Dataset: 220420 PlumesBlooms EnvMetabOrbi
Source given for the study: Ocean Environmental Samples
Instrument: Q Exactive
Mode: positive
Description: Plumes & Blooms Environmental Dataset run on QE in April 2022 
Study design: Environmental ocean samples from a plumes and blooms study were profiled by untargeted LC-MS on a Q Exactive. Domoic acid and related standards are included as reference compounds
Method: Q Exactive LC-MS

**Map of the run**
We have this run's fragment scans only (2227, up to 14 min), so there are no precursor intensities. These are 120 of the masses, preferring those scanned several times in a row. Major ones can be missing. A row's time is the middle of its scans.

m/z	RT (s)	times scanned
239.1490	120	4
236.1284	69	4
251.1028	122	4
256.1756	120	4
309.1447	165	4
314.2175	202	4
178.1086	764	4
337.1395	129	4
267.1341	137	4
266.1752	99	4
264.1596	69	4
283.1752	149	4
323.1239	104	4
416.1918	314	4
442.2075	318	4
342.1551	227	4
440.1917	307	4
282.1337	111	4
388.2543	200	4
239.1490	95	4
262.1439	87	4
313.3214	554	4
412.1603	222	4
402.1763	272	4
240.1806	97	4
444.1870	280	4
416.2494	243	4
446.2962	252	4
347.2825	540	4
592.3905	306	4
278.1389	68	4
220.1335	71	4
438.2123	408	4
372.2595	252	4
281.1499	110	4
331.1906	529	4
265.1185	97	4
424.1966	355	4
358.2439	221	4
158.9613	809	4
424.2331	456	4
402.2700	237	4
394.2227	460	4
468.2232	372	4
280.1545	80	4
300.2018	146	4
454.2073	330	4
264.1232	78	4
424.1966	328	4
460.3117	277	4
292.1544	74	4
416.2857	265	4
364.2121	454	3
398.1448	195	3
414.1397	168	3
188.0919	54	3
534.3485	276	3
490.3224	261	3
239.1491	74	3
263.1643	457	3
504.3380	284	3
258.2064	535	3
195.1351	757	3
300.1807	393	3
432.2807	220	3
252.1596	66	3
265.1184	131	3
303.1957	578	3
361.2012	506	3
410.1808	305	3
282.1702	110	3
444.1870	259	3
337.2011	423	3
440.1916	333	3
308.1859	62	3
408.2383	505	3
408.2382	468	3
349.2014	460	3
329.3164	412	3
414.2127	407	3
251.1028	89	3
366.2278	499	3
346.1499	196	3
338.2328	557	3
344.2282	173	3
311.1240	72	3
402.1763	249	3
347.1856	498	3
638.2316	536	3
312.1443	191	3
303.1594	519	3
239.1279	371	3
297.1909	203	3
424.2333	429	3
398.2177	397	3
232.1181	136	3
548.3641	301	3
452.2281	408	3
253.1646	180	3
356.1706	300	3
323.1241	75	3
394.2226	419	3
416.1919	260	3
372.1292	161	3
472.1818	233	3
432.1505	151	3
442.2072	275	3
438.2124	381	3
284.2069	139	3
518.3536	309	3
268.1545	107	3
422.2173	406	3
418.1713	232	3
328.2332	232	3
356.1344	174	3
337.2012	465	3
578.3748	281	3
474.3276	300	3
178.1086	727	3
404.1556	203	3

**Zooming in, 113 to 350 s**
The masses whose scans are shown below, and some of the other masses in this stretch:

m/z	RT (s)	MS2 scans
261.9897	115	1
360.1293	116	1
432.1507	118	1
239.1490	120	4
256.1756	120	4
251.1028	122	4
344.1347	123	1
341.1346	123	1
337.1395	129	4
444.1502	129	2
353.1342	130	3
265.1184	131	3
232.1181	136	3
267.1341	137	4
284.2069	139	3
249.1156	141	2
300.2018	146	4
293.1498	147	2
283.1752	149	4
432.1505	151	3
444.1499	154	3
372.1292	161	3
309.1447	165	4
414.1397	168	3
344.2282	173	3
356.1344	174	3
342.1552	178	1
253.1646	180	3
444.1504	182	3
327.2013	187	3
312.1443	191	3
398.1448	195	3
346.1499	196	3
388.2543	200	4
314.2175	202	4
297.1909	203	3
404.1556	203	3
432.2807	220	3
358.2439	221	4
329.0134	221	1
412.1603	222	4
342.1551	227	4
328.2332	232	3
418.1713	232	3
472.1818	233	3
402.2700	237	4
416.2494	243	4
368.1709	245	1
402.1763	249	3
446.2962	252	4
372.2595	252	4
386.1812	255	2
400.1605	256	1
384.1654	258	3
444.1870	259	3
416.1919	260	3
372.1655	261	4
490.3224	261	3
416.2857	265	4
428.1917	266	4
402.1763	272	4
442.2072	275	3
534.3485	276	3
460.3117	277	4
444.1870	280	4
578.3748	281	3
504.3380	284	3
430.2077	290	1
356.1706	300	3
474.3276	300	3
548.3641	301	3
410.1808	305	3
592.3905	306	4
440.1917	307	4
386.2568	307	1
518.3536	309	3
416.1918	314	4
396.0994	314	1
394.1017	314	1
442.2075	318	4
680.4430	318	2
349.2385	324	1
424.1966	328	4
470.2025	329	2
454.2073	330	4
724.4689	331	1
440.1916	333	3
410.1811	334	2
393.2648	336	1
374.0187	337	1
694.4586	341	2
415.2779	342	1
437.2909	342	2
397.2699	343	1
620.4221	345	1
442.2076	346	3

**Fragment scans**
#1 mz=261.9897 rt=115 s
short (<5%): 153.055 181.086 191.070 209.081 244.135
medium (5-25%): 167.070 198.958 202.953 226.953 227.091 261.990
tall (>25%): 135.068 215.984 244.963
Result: Likely inorganic or metal-containing ion.

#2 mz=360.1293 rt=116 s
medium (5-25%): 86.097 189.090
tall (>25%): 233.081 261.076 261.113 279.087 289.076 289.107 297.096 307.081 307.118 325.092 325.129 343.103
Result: Ion formula C15H22NO9+; adduct and structure open.
Assigned peaks:
- 189.090 = C12H13O2+
- 233.081 = C13H13O4+
- 261.076 = C14H13O5+
- 279.087 = C14H15O6+
- 307.081 = C15H15O7+ (loss of 2 H2O + NH3)
- 325.092 = C15H17O8+ (loss of H2O + NH3)
- 343.103 = C15H19O9+ (loss of NH3)

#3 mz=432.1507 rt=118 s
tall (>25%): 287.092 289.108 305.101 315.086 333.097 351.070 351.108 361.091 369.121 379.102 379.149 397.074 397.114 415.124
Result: Likely formula C18H22O11 ([M+NH4]+, ion C18H26NO11+).
Assigned peaks:
- 287.092 = C16H15O5+
- 289.108 = C16H17O5+
- 305.101 = C16H17O6+
- 315.086 = C17H15O6+
- 333.097 = C17H17O7+
- 351.108 = C17H19O8+
- 361.091 = C18H17O8+
- 379.102 = C18H19O9+ (loss of 2 H2O + NH3)
- 397.114 = C18H21O10+ (loss of H2O + NH3)
- 415.124 = C18H23O11+ (loss of NH3)

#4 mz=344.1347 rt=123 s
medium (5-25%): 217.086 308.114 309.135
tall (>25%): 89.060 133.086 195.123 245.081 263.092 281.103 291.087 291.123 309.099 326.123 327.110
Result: Ion formula C15H22NO8+; adduct and structure open.
Assigned peaks:
- 89.060 = C4H9O2+
- 133.086 = C6H13O3+
- 217.086 = C13H13O3+
- 245.081 = C14H13O4+
- 263.092 = C14H15O5+
- 291.087 = C15H15O6+ (loss of 2 H2O + NH3)
- 308.114 = C15H18NO6+ (loss of 2 H2O)
- 326.123 = C15H20NO7+ (loss of H2O)

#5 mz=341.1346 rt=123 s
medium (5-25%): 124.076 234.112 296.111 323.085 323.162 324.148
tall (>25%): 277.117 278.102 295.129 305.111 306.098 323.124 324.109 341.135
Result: Ion formula C15H21N2O7+; adduct and structure open.
Assigned peaks:
- 124.076 = C7H10NO+
- 278.102 = C14H16NO5+ (loss of CH5NO2)
- 295.129 = C14H19N2O5+ (loss of CH2O2)
- 306.098 = C15H16NO6+ (loss of H2O + NH3)
- 323.124 = C15H19N2O6+ (loss of H2O)
- 341.135 = precursor

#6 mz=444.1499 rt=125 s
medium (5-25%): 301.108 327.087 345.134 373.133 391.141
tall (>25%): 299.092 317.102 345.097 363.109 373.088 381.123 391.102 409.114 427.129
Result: Likely formula C19H22O11 ([M+NH4]+, ion C19H26NO11+).
Assigned peaks:
- 299.092 = C17H15O5+
- 301.108 = C17H17O5+
- 317.102 = C17H17O6+
- 327.087 = C18H15O6+
- 345.097 = C18H17O7+
- 363.109 = C18H19O8+
- 391.102 = C19H19O9+ (loss of 2 H2O + NH3)
- 409.114 = C19H21O10+ (loss of H2O + NH3)

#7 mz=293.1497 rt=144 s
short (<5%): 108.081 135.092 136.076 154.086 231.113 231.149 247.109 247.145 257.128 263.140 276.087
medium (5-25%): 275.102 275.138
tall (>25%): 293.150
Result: Ion formula C15H21N2O4+; adduct and structure open.
Assigned peaks:
- 108.081 = C7H10N+
- 135.092 = C8H11N2+
- 136.076 = C8H10NO+
- 154.086 = C8H12NO2+
- 231.113 = C13H15N2O2+ (loss of C2H6O2)
- 231.149 = C14H19N2O+ (loss of CH2O3)
- 247.109 = C13H15N2O3+ (loss of C2H6O)
- 247.145 = C14H19N2O2+ (loss of CH2O2)
- 257.128 = C15H17N2O2+ (loss of 2 H2O)
- 263.140 = C14H19N2O3+ (loss of CH2O)
- 293.150 = precursor

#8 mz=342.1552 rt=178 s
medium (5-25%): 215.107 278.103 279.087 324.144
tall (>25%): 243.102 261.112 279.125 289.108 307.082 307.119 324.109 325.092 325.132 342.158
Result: Ion formula C16H24NO7+; adduct and structure open.
Assigned peaks:
- 215.107 = C14H15O2+
- 243.102 = C15H15O3+
- 261.112 = C15H17O4+
- 278.103 = C14H16NO5+
- 279.087 = C14H15O6+
- 289.108 = C16H17O5+ (loss of 2 H2O + NH3)
- 324.144 = C16H22NO6+ (loss of H2O)
- 342.158 = precursor

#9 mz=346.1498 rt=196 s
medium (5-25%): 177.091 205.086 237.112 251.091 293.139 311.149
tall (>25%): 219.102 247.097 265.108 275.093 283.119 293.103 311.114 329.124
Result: Likely formula C15H20O8 ([M+NH4]+, ion C15H24NO8+).
Assigned peaks:
- 177.091 = C11H13O2+
- 205.086 = C12H13O3+
- 219.102 = C13H15O3+
- 237.112 = C13H17O4+
- 247.097 = C14H15O4+
- 251.091 = C13H15O5+
- 265.108 = C14H17O5+
- 275.093 = C15H15O5+
- 283.119 = C14H19O6+ (loss of CH5NO2)
- 329.124 = C15H21O8+ (loss of NH3)

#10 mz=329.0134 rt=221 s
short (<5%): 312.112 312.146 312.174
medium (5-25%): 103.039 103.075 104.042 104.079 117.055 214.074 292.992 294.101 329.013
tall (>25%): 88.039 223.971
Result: Likely formula C12H13BrN2O4 ([M+H]+, ion C12H14BrN2O4+).
Assigned peaks:
- 88.039 = C3H6NO2+
- 103.039 = C4H7O3+
- 103.075 = C5H11O2+
- 117.055 = C5H9O3+
- 223.971 = C9H7BrNO+
- 292.992 = C12H10BrN2O2+ (loss of 2 H2O)
- 329.013 = precursor

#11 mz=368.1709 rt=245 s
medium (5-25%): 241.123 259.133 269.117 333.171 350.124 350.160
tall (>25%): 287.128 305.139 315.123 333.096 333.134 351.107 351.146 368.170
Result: Ion formula C18H26NO7+; adduct and structure open.
Assigned peaks:
- 241.123 = C16H17O2+
- 259.133 = C16H19O3+
- 269.117 = C17H17O3+
- 287.128 = C17H19O4+
- 305.139 = C17H21O5+ (loss of CH5NO2)
- 315.123 = C18H19O5+ (loss of 2 H2O + NH3)
- 333.134 = C18H21O6+ (loss of H2O + NH3)
- 350.160 = C18H24NO6+ (loss of H2O)
- 368.170 = precursor

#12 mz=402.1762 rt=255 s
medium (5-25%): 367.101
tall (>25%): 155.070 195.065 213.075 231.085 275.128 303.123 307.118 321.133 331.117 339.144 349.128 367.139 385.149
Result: Likely formula C18H24O9 ([M+NH4]+, ion C18H28NO9+).
Assigned peaks:
- 155.070 = C8H11O3+
- 195.065 = C10H11O4+
- 213.075 = C10H13O5+
- 275.128 = C16H19O4+
- 303.123 = C17H19O5+
- 307.118 = C16H19O6+
- 321.133 = C17H21O6+
- 331.117 = C18H19O6+
- 339.144 = C17H23O7+ (loss of CH5NO2)
- 349.128 = C18H21O7+ (loss of 2 H2O + NH3)
- 367.139 = C18H23O8+ (loss of H2O + NH3)
- 385.149 = C18H25O9+ (loss of NH3)

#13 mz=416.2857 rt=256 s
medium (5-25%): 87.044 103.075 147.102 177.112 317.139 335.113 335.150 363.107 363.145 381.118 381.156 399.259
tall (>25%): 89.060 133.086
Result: Likely formula C18H38O9 ([M+NH4]+, ion C18H42NO9+).
Assigned peaks:
- 87.044 = C4H7O2+
- 89.060 = C4H9O2+
- 103.075 = C5H11O2+
- 133.086 = C6H13O3+
- 147.102 = C7H15O3+
- 177.112 = C8H17O4+
- 399.259 = C18H39O9+ (loss of NH3)

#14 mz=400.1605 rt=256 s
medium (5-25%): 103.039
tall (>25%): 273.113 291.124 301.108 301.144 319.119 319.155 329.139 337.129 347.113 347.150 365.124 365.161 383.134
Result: Likely formula C18H22O9 ([M+NH4]+, ion C18H26NO9+).
Assigned peaks:
- 103.039 = C4H7O3+
- 273.113 = C16H17O4+
- 291.124 = C16H19O5+
- 301.108 = C17H17O5+
- 319.119 = C17H19O6+
- 337.129 = C17H21O7+ (loss of CH5NO2)
- 347.113 = C18H19O7+ (loss of 2 H2O + NH3)
- 365.124 = C18H21O8+ (loss of H2O + NH3)
- 383.134 = C18H23O9+ (loss of NH3)

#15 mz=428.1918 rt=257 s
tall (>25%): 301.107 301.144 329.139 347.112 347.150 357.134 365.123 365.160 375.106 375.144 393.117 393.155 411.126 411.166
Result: Likely formula C20H26O9 ([M+NH4]+, ion C20H30NO9+).
Assigned peaks:
- 301.107 = C17H17O5+
- 301.144 = C18H21O4+
- 329.139 = C19H21O5+
- 347.112 = C18H19O7+
- 347.150 = C19H23O6+
- 357.134 = C20H21O6+
- 365.123 = C18H21O8+
- 365.160 = C19H25O7+ (loss of CH5NO2)
- 375.144 = C20H23O7+ (loss of 2 H2O + NH3)
- 393.155 = C20H25O8+ (loss of H2O + NH3)
- 411.166 = C20H27O9+ (loss of NH3)

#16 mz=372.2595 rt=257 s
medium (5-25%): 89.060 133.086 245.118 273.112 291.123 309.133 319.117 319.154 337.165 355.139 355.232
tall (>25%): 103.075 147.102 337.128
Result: Likely formula C16H34O8 ([M+NH4]+, ion C16H38NO8+).
Possible structures for C16H34O8 [M+NH4]+ (probability):
- COCCOCCOCCOCCOCCOCCOCCOC, p=49%
- something else, p=51%
Assigned peaks:
- 89.060 = C4H9O2+
- 103.075 = C5H11O2+
- 133.086 = C6H13O3+
- 147.102 = C7H15O3+
- 355.232 = C16H35O8+ (loss of NH3)

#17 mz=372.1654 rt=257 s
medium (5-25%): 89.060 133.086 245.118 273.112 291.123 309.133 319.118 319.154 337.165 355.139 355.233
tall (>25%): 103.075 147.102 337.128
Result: Likely formula C17H22O8 ([M+NH4]+, ion C17H26NO8+).
Assigned peaks:
- 89.060 = C4H9O2+
- 103.075 = C5H11O2+
- 133.086 = C6H13O3+
- 147.102 = C7H15O3+
- 245.118 = C15H17O3+
- 273.112 = C16H17O4+
- 291.123 = C16H19O5+
- 309.133 = C16H21O6+ (loss of CH5NO2)
- 319.118 = C17H19O6+ (loss of 2 H2O + NH3)
- 337.128 = C17H21O7+ (loss of H2O + NH3)
- 355.139 = C17H23O8+ (loss of NH3)

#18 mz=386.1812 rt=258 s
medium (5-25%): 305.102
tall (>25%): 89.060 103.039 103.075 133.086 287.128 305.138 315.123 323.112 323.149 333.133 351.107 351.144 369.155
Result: Likely formula C18H24O8 ([M+NH4]+, ion C18H28NO8+).
Assigned peaks:
- 89.060 = C4H9O2+
- 103.039 = C4H7O3+
- 103.075 = C5H11O2+
- 133.086 = C6H13O3+
- 287.128 = C17H19O4+
- 305.102 = C16H17O6+
- 305.138 = C17H21O5+
- 315.123 = C18H19O5+
- 323.112 = C16H19O7+
- 323.149 = C17H23O6+ (loss of CH5NO2)
- 333.133 = C18H21O6+ (loss of 2 H2O + NH3)
- 351.144 = C18H23O7+ (loss of H2O + NH3)
- 369.155 = C18H25O8+ (loss of NH3)

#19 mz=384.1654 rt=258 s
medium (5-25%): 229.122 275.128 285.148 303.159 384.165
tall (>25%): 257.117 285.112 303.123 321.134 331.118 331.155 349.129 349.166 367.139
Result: Ion formula C18H26NO8+; adduct and structure open.
Assigned peaks:
- 229.122 = C15H17O2+
- 257.117 = C16H17O3+
- 275.128 = C16H19O4+
- 285.112 = C17H17O4+
- 303.123 = C17H19O5+
- 321.134 = C17H21O6+ (loss of CH5NO2)
- 331.118 = C18H19O6+ (loss of 2 H2O + NH3)
- 349.129 = C18H21O7+ (loss of H2O + NH3)
- 367.139 = C18H23O8+ (loss of NH3)
- 384.165 = precursor

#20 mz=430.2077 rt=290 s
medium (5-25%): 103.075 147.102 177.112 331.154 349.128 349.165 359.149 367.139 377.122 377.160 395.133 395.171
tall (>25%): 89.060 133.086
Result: Likely formula C20H28O9 ([M+NH4]+, ion C20H32NO9+).
Assigned peaks:
- 89.060 = C4H9O2+
- 103.075 = C5H11O2+
- 133.086 = C6H13O3+
- 147.102 = C7H15O3+
- 177.112 = C8H17O4+
- 331.154 = C19H23O5+
- 349.128 = C18H21O7+
- 349.165 = C19H25O6+
- 359.149 = C20H23O6+
- 367.139 = C18H23O8+
- 377.160 = C20H25O7+ (loss of 2 H2O + NH3)
- 395.171 = C20H27O8+ (loss of H2O + NH3)

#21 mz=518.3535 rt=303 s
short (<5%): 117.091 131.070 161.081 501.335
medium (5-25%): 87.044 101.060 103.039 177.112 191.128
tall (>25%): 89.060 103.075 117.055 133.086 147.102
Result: Likely formula C23H48O11 ([M+NH4]+, ion C23H52NO11+). Class: Organooxygen compounds. This scan alone may not settle the call.
Assigned peaks:
- 87.044 = C4H7O2+
- 89.060 = C4H9O2+
- 101.060 = C5H9O2+
- 103.039 = C4H7O3+
- 103.075 = C5H11O2+
- 117.055 = C5H9O3+
- 131.070 = C6H11O3+
- 133.086 = C6H13O3+
- 147.102 = C7H15O3+
- 161.081 = C7H13O4+
- 177.112 = C8H17O4+
- 191.128 = C9H19O4+

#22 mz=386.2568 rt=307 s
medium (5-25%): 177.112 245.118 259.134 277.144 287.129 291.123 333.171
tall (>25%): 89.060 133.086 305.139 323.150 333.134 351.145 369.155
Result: By mass alone: 133.086 C6H13O3+, 89.060 C4H9O2+. Commonly read as 133.086 (polyethylene glycol unit), 89.060 (polyethylene glycol unit), though other structures fit. Formula: undetermined. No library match.

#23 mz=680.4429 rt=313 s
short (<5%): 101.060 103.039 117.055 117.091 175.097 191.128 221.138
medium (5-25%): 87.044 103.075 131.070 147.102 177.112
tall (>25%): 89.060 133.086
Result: Likely formula C30H62O15 ([M+NH4]+, ion C30H66NO15+).
Possible structures for C30H62O15 [M+NH4]+ (probability):
- CCOCCOCCOCCOCCOCCOCCOCCOCCOCCOCCOCCOCCOCCOCCO, p=43%
- OCCOCCOCCOCCOCCOCCOCCCCOCCOCCOCCOCCOCCOCCOCCO, p=17%
- something else, p=40%
Assigned peaks:
- 87.044 = C4H7O2+
- 89.060 = C4H9O2+
- 103.039 = C4H7O3+
- 103.075 = C5H11O2+
- 117.055 = C5H9O3+
- 131.070 = C6H11O3+
- 133.086 = C6H13O3+
- 147.102 = C7H15O3+
- 177.112 = C8H17O4+

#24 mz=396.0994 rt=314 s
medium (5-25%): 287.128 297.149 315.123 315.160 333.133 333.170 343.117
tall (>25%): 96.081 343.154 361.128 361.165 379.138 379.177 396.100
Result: By mass alone: 96.081 C6H10N+. Formula: undetermined. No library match.

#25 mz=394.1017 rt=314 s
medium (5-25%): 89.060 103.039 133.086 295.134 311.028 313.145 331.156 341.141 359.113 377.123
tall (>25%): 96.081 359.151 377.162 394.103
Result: By mass alone: 133.086 C6H13O3+, 103.039 C4H7O3+, 96.081 C6H10N+, 89.060 C4H9O2+. Formula: undetermined. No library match.

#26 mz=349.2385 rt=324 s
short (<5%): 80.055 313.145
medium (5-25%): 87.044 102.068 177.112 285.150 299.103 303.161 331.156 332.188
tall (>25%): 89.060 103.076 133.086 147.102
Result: By mass alone: 147.102 C7H15O3+, 133.086 C6H13O3+, 103.076 C5H11O2+, 89.060 C4H9O2+, 87.044 C4H7O2+. Commonly read as 133.086 (polyethylene glycol unit), 89.060 (polyethylene glycol unit), though other structures fit. Formula: undetermined. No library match.

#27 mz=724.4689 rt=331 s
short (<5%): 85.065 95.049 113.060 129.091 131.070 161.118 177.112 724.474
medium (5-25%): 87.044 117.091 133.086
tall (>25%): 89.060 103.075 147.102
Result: [M+NH4]+ of C32H66O16; best candidate, uncertain: COCCOCCOCCOCCOCCOCCOCCOCCOCCOCCOCCOCCOCCOCCOCCOC.
Possible structures for C32H66O16 [M+NH4]+ (probability):
- COCCOCCOCCOCCOCCOCCOCCOCCOCCOCCOCCOCCOCCOCCOCCOC, p=66%
- something else, p=34%
Assigned peaks:
- 87.044 = C4H7O2+
- 89.060 = C4H9O2+
- 103.075 = C5H11O2+
- 117.091 = C6H13O2+
- 133.086 = C6H13O3+
- 147.102 = C7H15O3+
- 177.112 = C8H17O4+
- 724.474 = precursor

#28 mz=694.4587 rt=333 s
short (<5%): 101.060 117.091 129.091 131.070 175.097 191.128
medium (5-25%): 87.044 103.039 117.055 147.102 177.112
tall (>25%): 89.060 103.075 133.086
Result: Likely formula C31H64O15 ([M+NH4]+, ion C31H68NO15+).
Assigned peaks:
- 87.044 = C4H7O2+
- 89.060 = C4H9O2+
- 101.060 = C5H9O2+
- 103.039 = C4H7O3+
- 103.075 = C5H11O2+
- 117.055 = C5H9O3+
- 131.070 = C6H11O3+
- 133.086 = C6H13O3+
- 147.102 = C7H15O3+
- 177.112 = C8H17O4+

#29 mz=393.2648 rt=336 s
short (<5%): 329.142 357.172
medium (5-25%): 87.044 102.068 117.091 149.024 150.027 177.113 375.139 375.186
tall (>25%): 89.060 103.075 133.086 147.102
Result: By mass alone: 147.102 C7H15O3+, 133.086 C6H13O3+, 117.091 C6H13O2+, 103.075 C5H11O2+, 89.060 C4H9O2+, 87.044 C4H7O2+. Commonly read as 133.086 (polyethylene glycol unit), 89.060 (polyethylene glycol unit), though other structures fit. Tentative formulas, best first: C23H37O5+, score 0.31. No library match.

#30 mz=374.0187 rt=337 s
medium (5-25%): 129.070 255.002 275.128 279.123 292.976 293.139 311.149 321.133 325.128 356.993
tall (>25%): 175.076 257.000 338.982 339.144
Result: Losses from the precursor: NH3 to 356.993, H2O + NH3 to 338.982. By mass alone: 129.070 C10H9+. Formula: undetermined. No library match.

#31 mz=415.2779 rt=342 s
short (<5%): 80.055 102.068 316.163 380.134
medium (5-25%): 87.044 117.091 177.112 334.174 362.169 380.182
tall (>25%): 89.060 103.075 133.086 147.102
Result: By mass alone: 147.102 C7H15O3+, 133.086 C6H13O3+, 117.091 C6H13O2+, 103.075 C5H11O2+, 89.060 C4H9O2+, 87.044 C4H7O2+. Commonly read as 133.086 (polyethylene glycol unit), 89.060 (polyethylene glycol unit), though other structures fit. Formula: undetermined. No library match.

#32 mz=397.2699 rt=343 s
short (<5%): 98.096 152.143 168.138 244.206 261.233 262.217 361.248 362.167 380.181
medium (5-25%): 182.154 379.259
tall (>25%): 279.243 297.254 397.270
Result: Likely formula C21H36N2O5 ([M+H]+, ion C21H37N2O5+).
Assigned peaks:
- 98.096 = C6H12N+
- 182.154 = C11H20NO+
- 244.206 = C17H26N+
- 262.217 = C17H28NO+
- 279.243 = C17H31N2O+
- 297.254 = C17H33N2O2+
- 379.259 = C21H35N2O4+ (loss of H2O)
- 397.270 = precursor

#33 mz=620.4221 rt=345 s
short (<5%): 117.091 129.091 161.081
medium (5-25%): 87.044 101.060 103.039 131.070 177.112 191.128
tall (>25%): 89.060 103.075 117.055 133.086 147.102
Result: Likely formula C28H58O13 ([M+NH4]+, ion C28H62NO13+). Class: Organooxygen compounds.
Assigned peaks:
- 87.044 = C4H7O2+
- 89.060 = C4H9O2+
- 101.060 = C5H9O2+
- 103.039 = C4H7O3+
- 103.075 = C5H11O2+
- 117.055 = C5H9O3+
- 131.070 = C6H11O3+
- 133.086 = C6H13O3+
- 147.102 = C7H15O3+
- 177.112 = C8H17O4+
- 191.128 = C9H19O4+

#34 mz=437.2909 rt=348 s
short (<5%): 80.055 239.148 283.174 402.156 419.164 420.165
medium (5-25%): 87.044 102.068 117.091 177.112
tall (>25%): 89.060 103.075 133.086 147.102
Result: By mass alone: 147.102 C7H15O3+, 133.086 C6H13O3+, 117.091 C6H13O2+, 103.075 C5H11O2+, 89.060 C4H9O2+, 87.044 C4H7O2+. Commonly read as 133.086 (polyethylene glycol unit), 89.060 (polyethylene glycol unit), though other structures fit. Tentative formulas, best first: C25H41O6+, score 0.22. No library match.

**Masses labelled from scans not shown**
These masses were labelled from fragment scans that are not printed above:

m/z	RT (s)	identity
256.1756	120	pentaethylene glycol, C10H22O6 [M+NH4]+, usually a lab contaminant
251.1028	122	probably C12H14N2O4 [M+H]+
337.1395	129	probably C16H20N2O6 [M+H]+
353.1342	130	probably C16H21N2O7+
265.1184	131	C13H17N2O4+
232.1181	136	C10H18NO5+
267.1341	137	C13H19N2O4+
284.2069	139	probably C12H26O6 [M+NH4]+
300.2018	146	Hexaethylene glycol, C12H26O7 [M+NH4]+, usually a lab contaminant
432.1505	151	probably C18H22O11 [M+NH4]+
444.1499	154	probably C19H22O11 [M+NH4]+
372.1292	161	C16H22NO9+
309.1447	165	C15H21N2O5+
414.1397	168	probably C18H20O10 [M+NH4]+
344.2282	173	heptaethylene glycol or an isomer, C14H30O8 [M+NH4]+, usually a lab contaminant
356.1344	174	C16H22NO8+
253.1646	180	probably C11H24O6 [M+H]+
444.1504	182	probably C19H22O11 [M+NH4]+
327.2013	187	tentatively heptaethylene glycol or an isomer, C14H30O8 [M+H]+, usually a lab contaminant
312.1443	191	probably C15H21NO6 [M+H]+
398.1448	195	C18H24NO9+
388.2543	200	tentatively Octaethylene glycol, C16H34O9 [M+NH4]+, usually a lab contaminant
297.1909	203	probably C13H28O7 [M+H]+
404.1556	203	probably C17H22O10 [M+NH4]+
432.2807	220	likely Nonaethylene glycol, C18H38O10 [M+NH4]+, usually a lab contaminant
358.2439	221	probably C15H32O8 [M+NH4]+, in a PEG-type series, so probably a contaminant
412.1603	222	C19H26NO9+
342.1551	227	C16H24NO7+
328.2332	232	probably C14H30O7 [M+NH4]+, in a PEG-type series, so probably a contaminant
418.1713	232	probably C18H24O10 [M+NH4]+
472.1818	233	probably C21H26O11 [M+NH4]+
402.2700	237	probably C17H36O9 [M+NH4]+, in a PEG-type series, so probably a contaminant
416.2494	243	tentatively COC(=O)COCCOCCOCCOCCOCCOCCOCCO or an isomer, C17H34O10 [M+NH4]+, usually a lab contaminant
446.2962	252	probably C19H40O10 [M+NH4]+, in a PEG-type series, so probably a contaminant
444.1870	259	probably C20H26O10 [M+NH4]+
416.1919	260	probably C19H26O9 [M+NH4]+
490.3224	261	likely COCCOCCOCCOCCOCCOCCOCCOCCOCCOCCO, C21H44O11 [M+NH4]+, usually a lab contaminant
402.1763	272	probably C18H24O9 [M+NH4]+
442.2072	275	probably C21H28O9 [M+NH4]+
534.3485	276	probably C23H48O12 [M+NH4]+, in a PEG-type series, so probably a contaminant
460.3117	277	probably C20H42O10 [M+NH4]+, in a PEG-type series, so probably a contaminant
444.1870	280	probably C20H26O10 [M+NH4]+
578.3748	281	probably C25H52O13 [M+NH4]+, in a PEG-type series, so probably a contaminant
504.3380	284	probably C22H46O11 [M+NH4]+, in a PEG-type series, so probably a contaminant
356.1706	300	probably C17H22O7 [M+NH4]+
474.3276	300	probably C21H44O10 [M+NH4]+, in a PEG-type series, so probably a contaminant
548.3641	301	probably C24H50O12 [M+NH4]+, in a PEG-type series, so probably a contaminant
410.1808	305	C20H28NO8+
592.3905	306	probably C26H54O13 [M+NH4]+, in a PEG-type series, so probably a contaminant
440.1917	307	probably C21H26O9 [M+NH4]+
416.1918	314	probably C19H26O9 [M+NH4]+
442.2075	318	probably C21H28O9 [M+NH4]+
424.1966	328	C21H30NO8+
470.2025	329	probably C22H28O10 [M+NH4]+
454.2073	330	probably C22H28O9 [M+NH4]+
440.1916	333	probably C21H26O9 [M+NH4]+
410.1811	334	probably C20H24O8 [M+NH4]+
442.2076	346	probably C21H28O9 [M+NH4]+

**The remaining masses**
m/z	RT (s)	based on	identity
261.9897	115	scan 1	probably an inorganic or metal-containing ion
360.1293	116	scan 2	C15H22NO9+
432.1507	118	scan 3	probably C18H22O11 [M+NH4]+
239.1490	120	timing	probably [M+H]+ of the molecule that gives 256.1756 (pentaethylene glycol), usually a lab contaminant
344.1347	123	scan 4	C15H22NO8+
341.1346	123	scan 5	C15H21N2O7+
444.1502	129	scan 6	probably C19H22O11 [M+NH4]+
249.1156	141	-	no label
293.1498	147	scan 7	C15H21N2O4+
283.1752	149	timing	probably [M+H]+ of the molecule that gives 300.2018 (Hexaethylene glycol), usually a lab contaminant
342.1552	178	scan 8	C16H24NO7+
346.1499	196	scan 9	probably C15H20O8 [M+NH4]+
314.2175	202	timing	probably [M+NH4]+ of the molecule that gives 297.1909 (C13H28O7)
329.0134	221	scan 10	probably C12H13BrN2O4 [M+H]+
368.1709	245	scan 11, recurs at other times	C18H26NO7+ (perhaps background, or a peak's tail)
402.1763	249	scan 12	probably C18H24O9 [M+NH4]+
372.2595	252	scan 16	probably C16H34O8 [M+NH4]+, in a PEG-type series, so probably a contaminant
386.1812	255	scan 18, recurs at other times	probably C18H24O8 [M+NH4]+ (perhaps background, or a peak's tail)
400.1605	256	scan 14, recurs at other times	probably C18H22O9 [M+NH4]+ (perhaps background, or a peak's tail)
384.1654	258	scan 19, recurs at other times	C18H26NO8+ (perhaps background, or a peak's tail)
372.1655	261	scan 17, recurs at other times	probably C17H22O8 [M+NH4]+ (perhaps background, or a peak's tail)
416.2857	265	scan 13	probably C18H38O9 [M+NH4]+, in a PEG-type series, so probably a contaminant
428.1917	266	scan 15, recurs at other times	probably C20H26O9 [M+NH4]+ (perhaps background, or a peak's tail)
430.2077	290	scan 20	probably C20H28O9 [M+NH4]+
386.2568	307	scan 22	no label
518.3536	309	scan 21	probably C23H48O11 [M+NH4]+, in a PEG-type series, so probably a contaminant
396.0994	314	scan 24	no label
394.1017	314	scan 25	no label
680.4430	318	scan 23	probably C30H62O15 [M+NH4]+, in a PEG-type series, so probably a contaminant
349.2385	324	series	probably an ethoxylated polymer, in a series 44.026 Da apart in neutral mass
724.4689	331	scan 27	tentatively COCCOCCOCCOCCOCCOCCOCCOCCOCCOCCOCCOCCOCCOCCOCCOC, C32H66O16 [M+NH4]+, usually a lab contaminant
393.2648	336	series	probably an ethoxylated polymer, in a series 44.026 Da apart in neutral mass
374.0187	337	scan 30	no label
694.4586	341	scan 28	probably C31H64O15 [M+NH4]+, in a PEG-type series, so probably a contaminant
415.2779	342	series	probably an ethoxylated polymer, in a series 44.026 Da apart in neutral mass
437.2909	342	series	probably an ethoxylated polymer, in a series 44.026 Da apart in neutral mass
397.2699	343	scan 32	probably C21H36N2O5 [M+H]+
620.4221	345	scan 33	probably C28H58O13 [M+NH4]+, in a PEG-type series, so probably a contaminant

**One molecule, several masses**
- At 120 s, 2 masses probably come from one molecule, pentaethylene glycol (C10H22O6), usually a lab contaminant: 256.1756 [M+NH4]+ and 239.1490 [M+H]+.
- At 146 s, 2 masses probably come from one molecule, Hexaethylene glycol (C12H26O7), usually a lab contaminant: 300.2018 [M+NH4]+ and 283.1752 [M+H]+.
- At 203 s, 2 masses probably come from one molecule, C13H28O7: 297.1909 [M+H]+ and 314.2175 [M+NH4]+.